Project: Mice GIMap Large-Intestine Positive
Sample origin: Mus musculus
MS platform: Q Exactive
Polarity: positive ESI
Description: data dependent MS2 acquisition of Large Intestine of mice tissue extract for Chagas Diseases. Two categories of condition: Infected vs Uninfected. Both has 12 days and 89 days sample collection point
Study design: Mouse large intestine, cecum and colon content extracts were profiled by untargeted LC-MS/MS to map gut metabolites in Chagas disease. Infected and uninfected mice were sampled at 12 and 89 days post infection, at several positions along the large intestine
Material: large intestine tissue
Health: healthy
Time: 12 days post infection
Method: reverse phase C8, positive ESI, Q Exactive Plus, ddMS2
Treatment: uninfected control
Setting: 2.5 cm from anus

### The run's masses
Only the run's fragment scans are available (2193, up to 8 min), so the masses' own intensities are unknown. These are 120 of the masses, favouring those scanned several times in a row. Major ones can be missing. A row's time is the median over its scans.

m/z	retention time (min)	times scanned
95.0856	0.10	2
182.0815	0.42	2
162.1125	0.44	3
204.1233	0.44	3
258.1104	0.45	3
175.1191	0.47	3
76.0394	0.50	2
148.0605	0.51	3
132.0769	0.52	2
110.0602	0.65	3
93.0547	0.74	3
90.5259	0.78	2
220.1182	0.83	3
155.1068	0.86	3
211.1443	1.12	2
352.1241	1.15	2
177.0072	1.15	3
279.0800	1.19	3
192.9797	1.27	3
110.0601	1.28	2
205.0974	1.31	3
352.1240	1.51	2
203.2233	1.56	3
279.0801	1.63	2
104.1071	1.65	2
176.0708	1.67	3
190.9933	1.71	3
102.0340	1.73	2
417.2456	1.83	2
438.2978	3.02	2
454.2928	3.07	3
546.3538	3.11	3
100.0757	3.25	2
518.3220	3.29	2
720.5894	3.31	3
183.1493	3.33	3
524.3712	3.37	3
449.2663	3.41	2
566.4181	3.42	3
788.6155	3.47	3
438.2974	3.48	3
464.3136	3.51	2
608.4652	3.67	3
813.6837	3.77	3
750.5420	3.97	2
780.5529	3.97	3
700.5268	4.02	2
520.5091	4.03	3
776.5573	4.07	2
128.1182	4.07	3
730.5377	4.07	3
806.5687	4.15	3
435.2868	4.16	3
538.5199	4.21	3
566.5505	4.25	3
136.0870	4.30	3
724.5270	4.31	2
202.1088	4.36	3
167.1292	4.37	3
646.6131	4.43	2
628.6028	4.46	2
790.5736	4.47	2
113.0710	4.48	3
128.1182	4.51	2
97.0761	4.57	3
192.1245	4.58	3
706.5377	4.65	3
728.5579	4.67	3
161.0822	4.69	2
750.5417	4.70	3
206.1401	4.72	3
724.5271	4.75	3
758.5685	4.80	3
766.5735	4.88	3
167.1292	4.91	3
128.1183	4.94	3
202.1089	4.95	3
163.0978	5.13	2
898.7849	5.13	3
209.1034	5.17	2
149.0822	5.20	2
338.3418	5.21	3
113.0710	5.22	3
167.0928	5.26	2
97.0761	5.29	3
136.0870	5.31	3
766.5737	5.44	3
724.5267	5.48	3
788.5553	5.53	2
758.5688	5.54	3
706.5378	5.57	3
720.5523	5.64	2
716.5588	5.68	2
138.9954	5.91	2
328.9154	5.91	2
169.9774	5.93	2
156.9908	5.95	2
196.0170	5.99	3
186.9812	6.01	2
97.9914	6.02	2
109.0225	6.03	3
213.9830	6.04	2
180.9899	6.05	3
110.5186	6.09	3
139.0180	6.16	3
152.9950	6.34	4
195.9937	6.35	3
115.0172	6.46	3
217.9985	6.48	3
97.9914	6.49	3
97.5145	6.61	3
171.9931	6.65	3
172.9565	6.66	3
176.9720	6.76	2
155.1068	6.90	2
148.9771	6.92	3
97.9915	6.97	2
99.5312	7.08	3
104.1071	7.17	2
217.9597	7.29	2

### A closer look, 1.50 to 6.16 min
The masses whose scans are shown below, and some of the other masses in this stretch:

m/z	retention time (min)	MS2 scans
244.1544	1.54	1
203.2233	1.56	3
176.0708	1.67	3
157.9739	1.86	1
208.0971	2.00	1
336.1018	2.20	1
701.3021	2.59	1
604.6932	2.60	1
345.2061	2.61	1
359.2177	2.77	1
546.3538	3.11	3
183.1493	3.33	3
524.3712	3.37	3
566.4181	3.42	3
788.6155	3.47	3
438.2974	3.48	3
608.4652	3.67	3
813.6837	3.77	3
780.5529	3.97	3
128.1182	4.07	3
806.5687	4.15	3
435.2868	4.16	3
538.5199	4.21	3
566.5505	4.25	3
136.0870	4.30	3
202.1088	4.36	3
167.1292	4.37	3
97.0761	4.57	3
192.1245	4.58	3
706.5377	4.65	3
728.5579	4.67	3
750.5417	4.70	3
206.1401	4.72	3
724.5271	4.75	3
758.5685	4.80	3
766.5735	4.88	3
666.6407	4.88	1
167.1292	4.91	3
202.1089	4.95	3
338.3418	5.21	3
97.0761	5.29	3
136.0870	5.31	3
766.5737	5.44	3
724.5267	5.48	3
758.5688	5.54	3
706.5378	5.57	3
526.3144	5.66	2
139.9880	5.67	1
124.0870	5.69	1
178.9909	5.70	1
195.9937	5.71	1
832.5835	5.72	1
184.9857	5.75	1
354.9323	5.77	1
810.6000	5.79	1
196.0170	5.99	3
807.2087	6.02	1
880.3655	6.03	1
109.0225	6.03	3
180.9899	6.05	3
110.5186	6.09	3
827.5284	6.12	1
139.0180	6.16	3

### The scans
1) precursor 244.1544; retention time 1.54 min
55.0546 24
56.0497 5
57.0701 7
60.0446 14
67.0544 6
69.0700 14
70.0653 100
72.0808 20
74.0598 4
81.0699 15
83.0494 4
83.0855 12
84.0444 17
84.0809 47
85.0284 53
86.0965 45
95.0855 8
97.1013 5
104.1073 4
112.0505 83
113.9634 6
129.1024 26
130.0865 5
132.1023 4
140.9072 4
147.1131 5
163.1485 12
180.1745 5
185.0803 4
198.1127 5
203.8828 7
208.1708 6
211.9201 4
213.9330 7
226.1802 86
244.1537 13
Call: Tentative composition C12H22NO4+. The call may need more than this one scan.

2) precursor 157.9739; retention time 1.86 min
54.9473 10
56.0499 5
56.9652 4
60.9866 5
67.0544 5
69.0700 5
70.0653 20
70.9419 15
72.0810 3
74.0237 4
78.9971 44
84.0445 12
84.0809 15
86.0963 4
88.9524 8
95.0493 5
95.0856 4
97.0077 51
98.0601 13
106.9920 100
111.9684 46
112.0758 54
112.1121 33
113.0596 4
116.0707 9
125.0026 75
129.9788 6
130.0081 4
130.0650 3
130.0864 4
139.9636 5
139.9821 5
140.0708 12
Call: Reads as inorganic or metal-containing ion. A better scan would help confirm this.

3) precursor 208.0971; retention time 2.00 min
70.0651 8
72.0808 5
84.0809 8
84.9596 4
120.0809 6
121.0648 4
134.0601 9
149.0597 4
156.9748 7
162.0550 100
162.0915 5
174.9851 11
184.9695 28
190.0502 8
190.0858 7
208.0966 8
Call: Ion C11H14NO3+, likely [M+H]+ of C11H13NO3; structure open.
Chance of each structure for C11H13NO3 [M+H]+: N-acetylphenylalanine, CC(=O)NC(Cc1ccccc1)C(=O)O: 24%; ethyl 2-acetamidobenzoate, CCOC(=O)c1ccccc1NC(C)=O: 4%; something else: 72%

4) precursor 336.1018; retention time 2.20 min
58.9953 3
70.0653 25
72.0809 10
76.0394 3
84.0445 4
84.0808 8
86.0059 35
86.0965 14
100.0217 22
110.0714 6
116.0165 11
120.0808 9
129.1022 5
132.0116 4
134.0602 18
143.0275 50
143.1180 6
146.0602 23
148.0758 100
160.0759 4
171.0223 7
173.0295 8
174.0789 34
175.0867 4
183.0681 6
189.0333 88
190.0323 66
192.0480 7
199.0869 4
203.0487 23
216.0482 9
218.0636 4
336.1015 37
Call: Ion C15H18N3O4S+, likely [M+H]+ of C15H17N3O4S; structure open.
Chance of each structure for C15H17N3O4S [M+H]+: O=C(O)CNC(=O)C1CSC(Cc2c[nH]c3ccc(O)cc23)N1 (in silico): 23%; something else: 77%

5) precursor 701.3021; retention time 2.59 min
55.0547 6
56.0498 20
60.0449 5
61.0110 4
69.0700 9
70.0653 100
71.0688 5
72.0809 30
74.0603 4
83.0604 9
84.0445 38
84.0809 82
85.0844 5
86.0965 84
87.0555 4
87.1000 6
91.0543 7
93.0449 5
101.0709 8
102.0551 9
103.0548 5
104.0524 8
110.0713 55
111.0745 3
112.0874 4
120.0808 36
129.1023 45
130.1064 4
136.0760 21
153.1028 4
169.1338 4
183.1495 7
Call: Small ions: 129.1023 C6H13N2O+, 110.0713 C5H8N3+, 86.0965 C5H12N+, 84.0809 C5H10N+, 70.0653 C4H8N+. Commonly read as 110.0713 (histidine immonium), 86.0965 (leucine or isoleucine immonium), 84.0809 (lysine or pipecolate immonium), though other structures fit.

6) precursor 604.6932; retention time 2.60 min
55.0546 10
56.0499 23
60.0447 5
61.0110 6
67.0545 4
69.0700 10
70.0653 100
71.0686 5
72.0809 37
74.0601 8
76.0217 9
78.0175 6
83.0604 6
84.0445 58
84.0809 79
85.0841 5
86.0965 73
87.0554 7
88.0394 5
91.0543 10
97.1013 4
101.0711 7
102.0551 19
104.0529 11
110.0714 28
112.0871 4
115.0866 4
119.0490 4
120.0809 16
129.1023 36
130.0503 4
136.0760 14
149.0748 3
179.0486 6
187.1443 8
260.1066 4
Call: Small ions: 86.0965 C5H12N+, 84.0809 C5H10N+, 84.0445 C4H6NO+, 72.0809 C4H10N+, 70.0653 C4H8N+. Commonly read as 86.0965 (leucine or isoleucine immonium), 84.0809 (lysine or pipecolate immonium), 84.0445 (glutamate or glutamine fragment), though other structures fit.

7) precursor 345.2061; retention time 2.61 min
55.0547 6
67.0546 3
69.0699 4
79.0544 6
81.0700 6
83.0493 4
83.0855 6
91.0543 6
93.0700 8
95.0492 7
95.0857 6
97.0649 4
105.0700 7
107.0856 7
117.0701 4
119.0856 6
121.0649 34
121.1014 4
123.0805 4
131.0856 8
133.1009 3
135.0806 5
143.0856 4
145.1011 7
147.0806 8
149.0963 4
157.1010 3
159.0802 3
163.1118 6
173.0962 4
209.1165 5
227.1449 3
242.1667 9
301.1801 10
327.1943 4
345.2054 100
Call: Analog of 11-Ketotestosterone (CC12CCC(=O)C=C1CCC1C2C(=O)CC2(C)C(O)CCC12); mass difference +42.0106, +C2H2O. (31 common, 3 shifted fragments) Formula C21H28O4, [M+H]+. The scaffold is a hypothesis.

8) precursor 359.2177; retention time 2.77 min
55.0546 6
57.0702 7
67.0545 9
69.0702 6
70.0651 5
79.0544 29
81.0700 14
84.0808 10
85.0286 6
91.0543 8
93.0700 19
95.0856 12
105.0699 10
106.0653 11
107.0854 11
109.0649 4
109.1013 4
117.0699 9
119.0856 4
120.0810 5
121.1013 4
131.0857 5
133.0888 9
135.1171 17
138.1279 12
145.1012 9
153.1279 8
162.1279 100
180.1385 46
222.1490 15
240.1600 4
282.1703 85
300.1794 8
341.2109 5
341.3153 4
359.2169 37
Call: Ion C17H31N2O6+, likely [M+NH4]+ of C17H27NO6; structure open.

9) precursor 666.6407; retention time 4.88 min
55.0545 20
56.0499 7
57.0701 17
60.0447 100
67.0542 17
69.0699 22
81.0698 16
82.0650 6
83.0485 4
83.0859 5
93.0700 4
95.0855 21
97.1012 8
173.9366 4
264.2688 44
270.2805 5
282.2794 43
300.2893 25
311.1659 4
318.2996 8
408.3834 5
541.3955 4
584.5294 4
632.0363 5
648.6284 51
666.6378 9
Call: A weak lead: Cer 42:1;O3, C42H83NO4, [M+H]+.

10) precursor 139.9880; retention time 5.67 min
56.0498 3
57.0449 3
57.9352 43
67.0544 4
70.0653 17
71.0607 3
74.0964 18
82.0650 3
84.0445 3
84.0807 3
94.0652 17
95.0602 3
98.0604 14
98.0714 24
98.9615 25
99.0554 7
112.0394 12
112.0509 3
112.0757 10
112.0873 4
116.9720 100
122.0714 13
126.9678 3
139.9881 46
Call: Reads as inorganic or metal-containing ion. A better scan would help confirm this.

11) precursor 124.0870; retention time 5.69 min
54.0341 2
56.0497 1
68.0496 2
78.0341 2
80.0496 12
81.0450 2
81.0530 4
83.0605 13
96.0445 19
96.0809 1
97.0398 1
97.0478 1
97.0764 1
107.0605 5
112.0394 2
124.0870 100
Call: Losses from the precursor: NH3 to 107.0605. The ion is C6H10N3+.

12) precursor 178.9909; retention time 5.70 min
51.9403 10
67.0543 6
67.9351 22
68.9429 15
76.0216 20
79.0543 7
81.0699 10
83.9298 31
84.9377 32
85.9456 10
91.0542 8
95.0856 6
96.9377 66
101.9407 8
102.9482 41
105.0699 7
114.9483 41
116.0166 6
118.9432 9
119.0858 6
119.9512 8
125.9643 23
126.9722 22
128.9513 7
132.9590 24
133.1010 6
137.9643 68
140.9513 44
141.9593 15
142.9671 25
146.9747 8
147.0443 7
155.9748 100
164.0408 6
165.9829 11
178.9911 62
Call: Reads as inorganic or metal-containing ion. A better scan would help confirm this.

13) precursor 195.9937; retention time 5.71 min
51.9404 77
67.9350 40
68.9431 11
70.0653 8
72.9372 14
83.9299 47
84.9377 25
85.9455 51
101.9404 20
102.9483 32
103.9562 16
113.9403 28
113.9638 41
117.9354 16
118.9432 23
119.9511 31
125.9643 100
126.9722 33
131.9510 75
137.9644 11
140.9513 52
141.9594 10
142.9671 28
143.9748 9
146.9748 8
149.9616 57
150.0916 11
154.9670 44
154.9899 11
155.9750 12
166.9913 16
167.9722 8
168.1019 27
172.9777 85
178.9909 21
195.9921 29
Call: Reads as inorganic or metal-containing ion.

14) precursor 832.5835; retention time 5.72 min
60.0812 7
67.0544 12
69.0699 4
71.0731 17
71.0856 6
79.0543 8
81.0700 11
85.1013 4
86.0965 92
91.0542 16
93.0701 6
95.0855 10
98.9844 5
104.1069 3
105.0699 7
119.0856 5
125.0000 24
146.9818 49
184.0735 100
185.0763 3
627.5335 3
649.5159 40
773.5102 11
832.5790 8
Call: Losses from the precursor: C3H9N to 773.5102. Tentative composition C46H84NNaO8P+.

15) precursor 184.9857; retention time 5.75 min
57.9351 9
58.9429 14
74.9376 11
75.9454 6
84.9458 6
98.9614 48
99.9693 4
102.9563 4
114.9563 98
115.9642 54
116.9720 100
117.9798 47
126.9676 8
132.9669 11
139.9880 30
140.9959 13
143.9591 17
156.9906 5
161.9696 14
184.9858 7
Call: Reads as inorganic or metal-containing ion.

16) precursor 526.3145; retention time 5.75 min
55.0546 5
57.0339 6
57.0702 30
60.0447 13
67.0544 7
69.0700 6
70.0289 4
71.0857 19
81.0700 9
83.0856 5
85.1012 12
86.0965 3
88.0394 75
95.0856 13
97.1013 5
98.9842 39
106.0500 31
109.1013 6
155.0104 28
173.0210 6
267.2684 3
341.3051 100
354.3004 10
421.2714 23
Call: A weak lead: LPS 18:0, C24H48NO9P, [M+H]+.

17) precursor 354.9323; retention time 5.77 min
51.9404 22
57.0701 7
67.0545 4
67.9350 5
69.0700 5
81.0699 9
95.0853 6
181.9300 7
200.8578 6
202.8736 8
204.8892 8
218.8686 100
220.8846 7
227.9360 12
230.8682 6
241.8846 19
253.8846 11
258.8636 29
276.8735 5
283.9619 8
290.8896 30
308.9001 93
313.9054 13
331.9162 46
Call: Reads as inorganic or metal-containing ion.

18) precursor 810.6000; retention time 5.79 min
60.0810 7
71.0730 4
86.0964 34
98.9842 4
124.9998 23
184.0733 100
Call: Level 3: PC 38:4 | C46H84NO8P | [M+H]+.

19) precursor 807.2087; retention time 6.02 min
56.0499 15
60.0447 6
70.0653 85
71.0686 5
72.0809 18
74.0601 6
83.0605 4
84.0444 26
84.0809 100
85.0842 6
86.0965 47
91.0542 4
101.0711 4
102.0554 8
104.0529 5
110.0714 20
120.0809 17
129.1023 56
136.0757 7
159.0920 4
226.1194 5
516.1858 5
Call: Small ions: 129.1023 C6H13N2O+, 86.0965 C5H12N+, 84.0809 C5H10N+, 84.0444 C4H6NO+, 70.0653 C4H8N+. Commonly read as 84.0809 (lysine or pipecolate immonium), 84.0444 (glutamate or glutamine fragment), 70.0653 (proline immonium), though other structures fit.

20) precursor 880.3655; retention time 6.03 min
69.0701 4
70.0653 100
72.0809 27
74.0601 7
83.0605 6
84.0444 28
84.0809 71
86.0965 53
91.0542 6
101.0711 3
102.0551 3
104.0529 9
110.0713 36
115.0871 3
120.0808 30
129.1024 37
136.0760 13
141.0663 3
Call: Tentative composition C41H54N9O11S+.

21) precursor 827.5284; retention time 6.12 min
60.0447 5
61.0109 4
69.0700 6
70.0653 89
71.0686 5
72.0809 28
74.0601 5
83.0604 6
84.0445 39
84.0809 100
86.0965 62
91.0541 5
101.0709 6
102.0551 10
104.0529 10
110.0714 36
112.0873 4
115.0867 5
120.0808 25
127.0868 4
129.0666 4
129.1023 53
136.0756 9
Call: Small ions: 129.1023 C6H13N2O+, 86.0965 C5H12N+, 84.0809 C5H10N+, 84.0445 C4H6NO+, 70.0653 C4H8N+. Commonly read as 86.0965 (leucine or isoleucine immonium), 84.0809 (lysine or pipecolate immonium), 84.0445 (glutamate or glutamine fragment), though other structures fit.

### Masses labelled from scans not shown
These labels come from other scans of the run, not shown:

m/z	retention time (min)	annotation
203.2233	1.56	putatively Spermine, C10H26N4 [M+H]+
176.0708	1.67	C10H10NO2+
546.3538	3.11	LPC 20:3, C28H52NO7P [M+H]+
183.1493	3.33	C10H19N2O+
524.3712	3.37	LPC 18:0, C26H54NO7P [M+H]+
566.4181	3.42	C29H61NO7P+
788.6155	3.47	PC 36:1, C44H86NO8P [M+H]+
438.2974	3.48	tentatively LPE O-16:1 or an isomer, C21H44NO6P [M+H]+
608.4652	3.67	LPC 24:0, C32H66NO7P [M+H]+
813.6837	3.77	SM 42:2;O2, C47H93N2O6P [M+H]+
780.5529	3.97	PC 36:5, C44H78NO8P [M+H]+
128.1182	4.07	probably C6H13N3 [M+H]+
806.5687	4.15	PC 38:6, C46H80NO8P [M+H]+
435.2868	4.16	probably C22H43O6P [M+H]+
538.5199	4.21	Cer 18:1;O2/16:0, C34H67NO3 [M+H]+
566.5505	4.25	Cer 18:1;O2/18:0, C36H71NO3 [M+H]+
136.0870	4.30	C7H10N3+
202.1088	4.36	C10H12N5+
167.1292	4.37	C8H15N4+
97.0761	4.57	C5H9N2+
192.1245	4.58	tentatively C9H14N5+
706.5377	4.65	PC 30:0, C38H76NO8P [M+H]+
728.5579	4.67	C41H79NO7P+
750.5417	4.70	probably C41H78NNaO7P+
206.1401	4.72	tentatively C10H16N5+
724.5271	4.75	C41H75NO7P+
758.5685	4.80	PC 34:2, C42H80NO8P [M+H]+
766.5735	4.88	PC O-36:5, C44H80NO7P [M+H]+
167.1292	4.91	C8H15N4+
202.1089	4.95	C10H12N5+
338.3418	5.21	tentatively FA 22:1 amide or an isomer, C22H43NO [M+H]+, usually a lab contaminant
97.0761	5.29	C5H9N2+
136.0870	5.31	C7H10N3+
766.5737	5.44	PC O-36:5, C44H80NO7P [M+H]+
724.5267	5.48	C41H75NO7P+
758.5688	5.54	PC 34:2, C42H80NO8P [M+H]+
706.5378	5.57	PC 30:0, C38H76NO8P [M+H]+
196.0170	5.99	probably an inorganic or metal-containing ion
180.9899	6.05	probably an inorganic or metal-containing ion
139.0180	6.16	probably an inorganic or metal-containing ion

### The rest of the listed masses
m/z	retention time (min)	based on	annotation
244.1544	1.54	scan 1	tentatively C12H22NO4+
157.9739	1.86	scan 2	probably an inorganic or metal-containing ion
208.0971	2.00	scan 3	probably C11H13NO3 [M+H]+
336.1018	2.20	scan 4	probably C15H17N3O4S [M+H]+
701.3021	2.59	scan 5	unassigned
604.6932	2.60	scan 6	unassigned
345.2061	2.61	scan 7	probably C21H28O4 [M+H]+
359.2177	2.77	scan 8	probably C17H27NO6 [M+NH4]+
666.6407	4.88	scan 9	tentatively Cer 42:1;O3, C42H83NO4 [M+H]+
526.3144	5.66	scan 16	tentatively LPS 18:0, C24H48NO9P [M+H]+
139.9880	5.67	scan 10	probably an inorganic or metal-containing ion
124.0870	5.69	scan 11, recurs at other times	C6H10N3+ (perhaps background, or a peak's tail)
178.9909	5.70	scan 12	probably an inorganic or metal-containing ion
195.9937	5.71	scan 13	probably an inorganic or metal-containing ion
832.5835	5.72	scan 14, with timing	probably [M+Na]+ of the molecule that gives 810.6000 (PC 38:4)
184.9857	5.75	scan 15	probably an inorganic or metal-containing ion
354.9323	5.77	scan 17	probably an inorganic or metal-containing ion
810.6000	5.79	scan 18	PC 38:4, C46H84NO8P [M+H]+
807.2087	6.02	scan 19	unassigned
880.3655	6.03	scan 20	tentatively C41H54N9O11S+
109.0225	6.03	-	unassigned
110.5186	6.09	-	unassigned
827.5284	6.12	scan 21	unassigned

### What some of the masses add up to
- At 5.79 min, 2 masses probably come from one molecule, PC 38:4 (C46H84NO8P): 810.6000 [M+H]+ and 832.5835 [M+Na]+.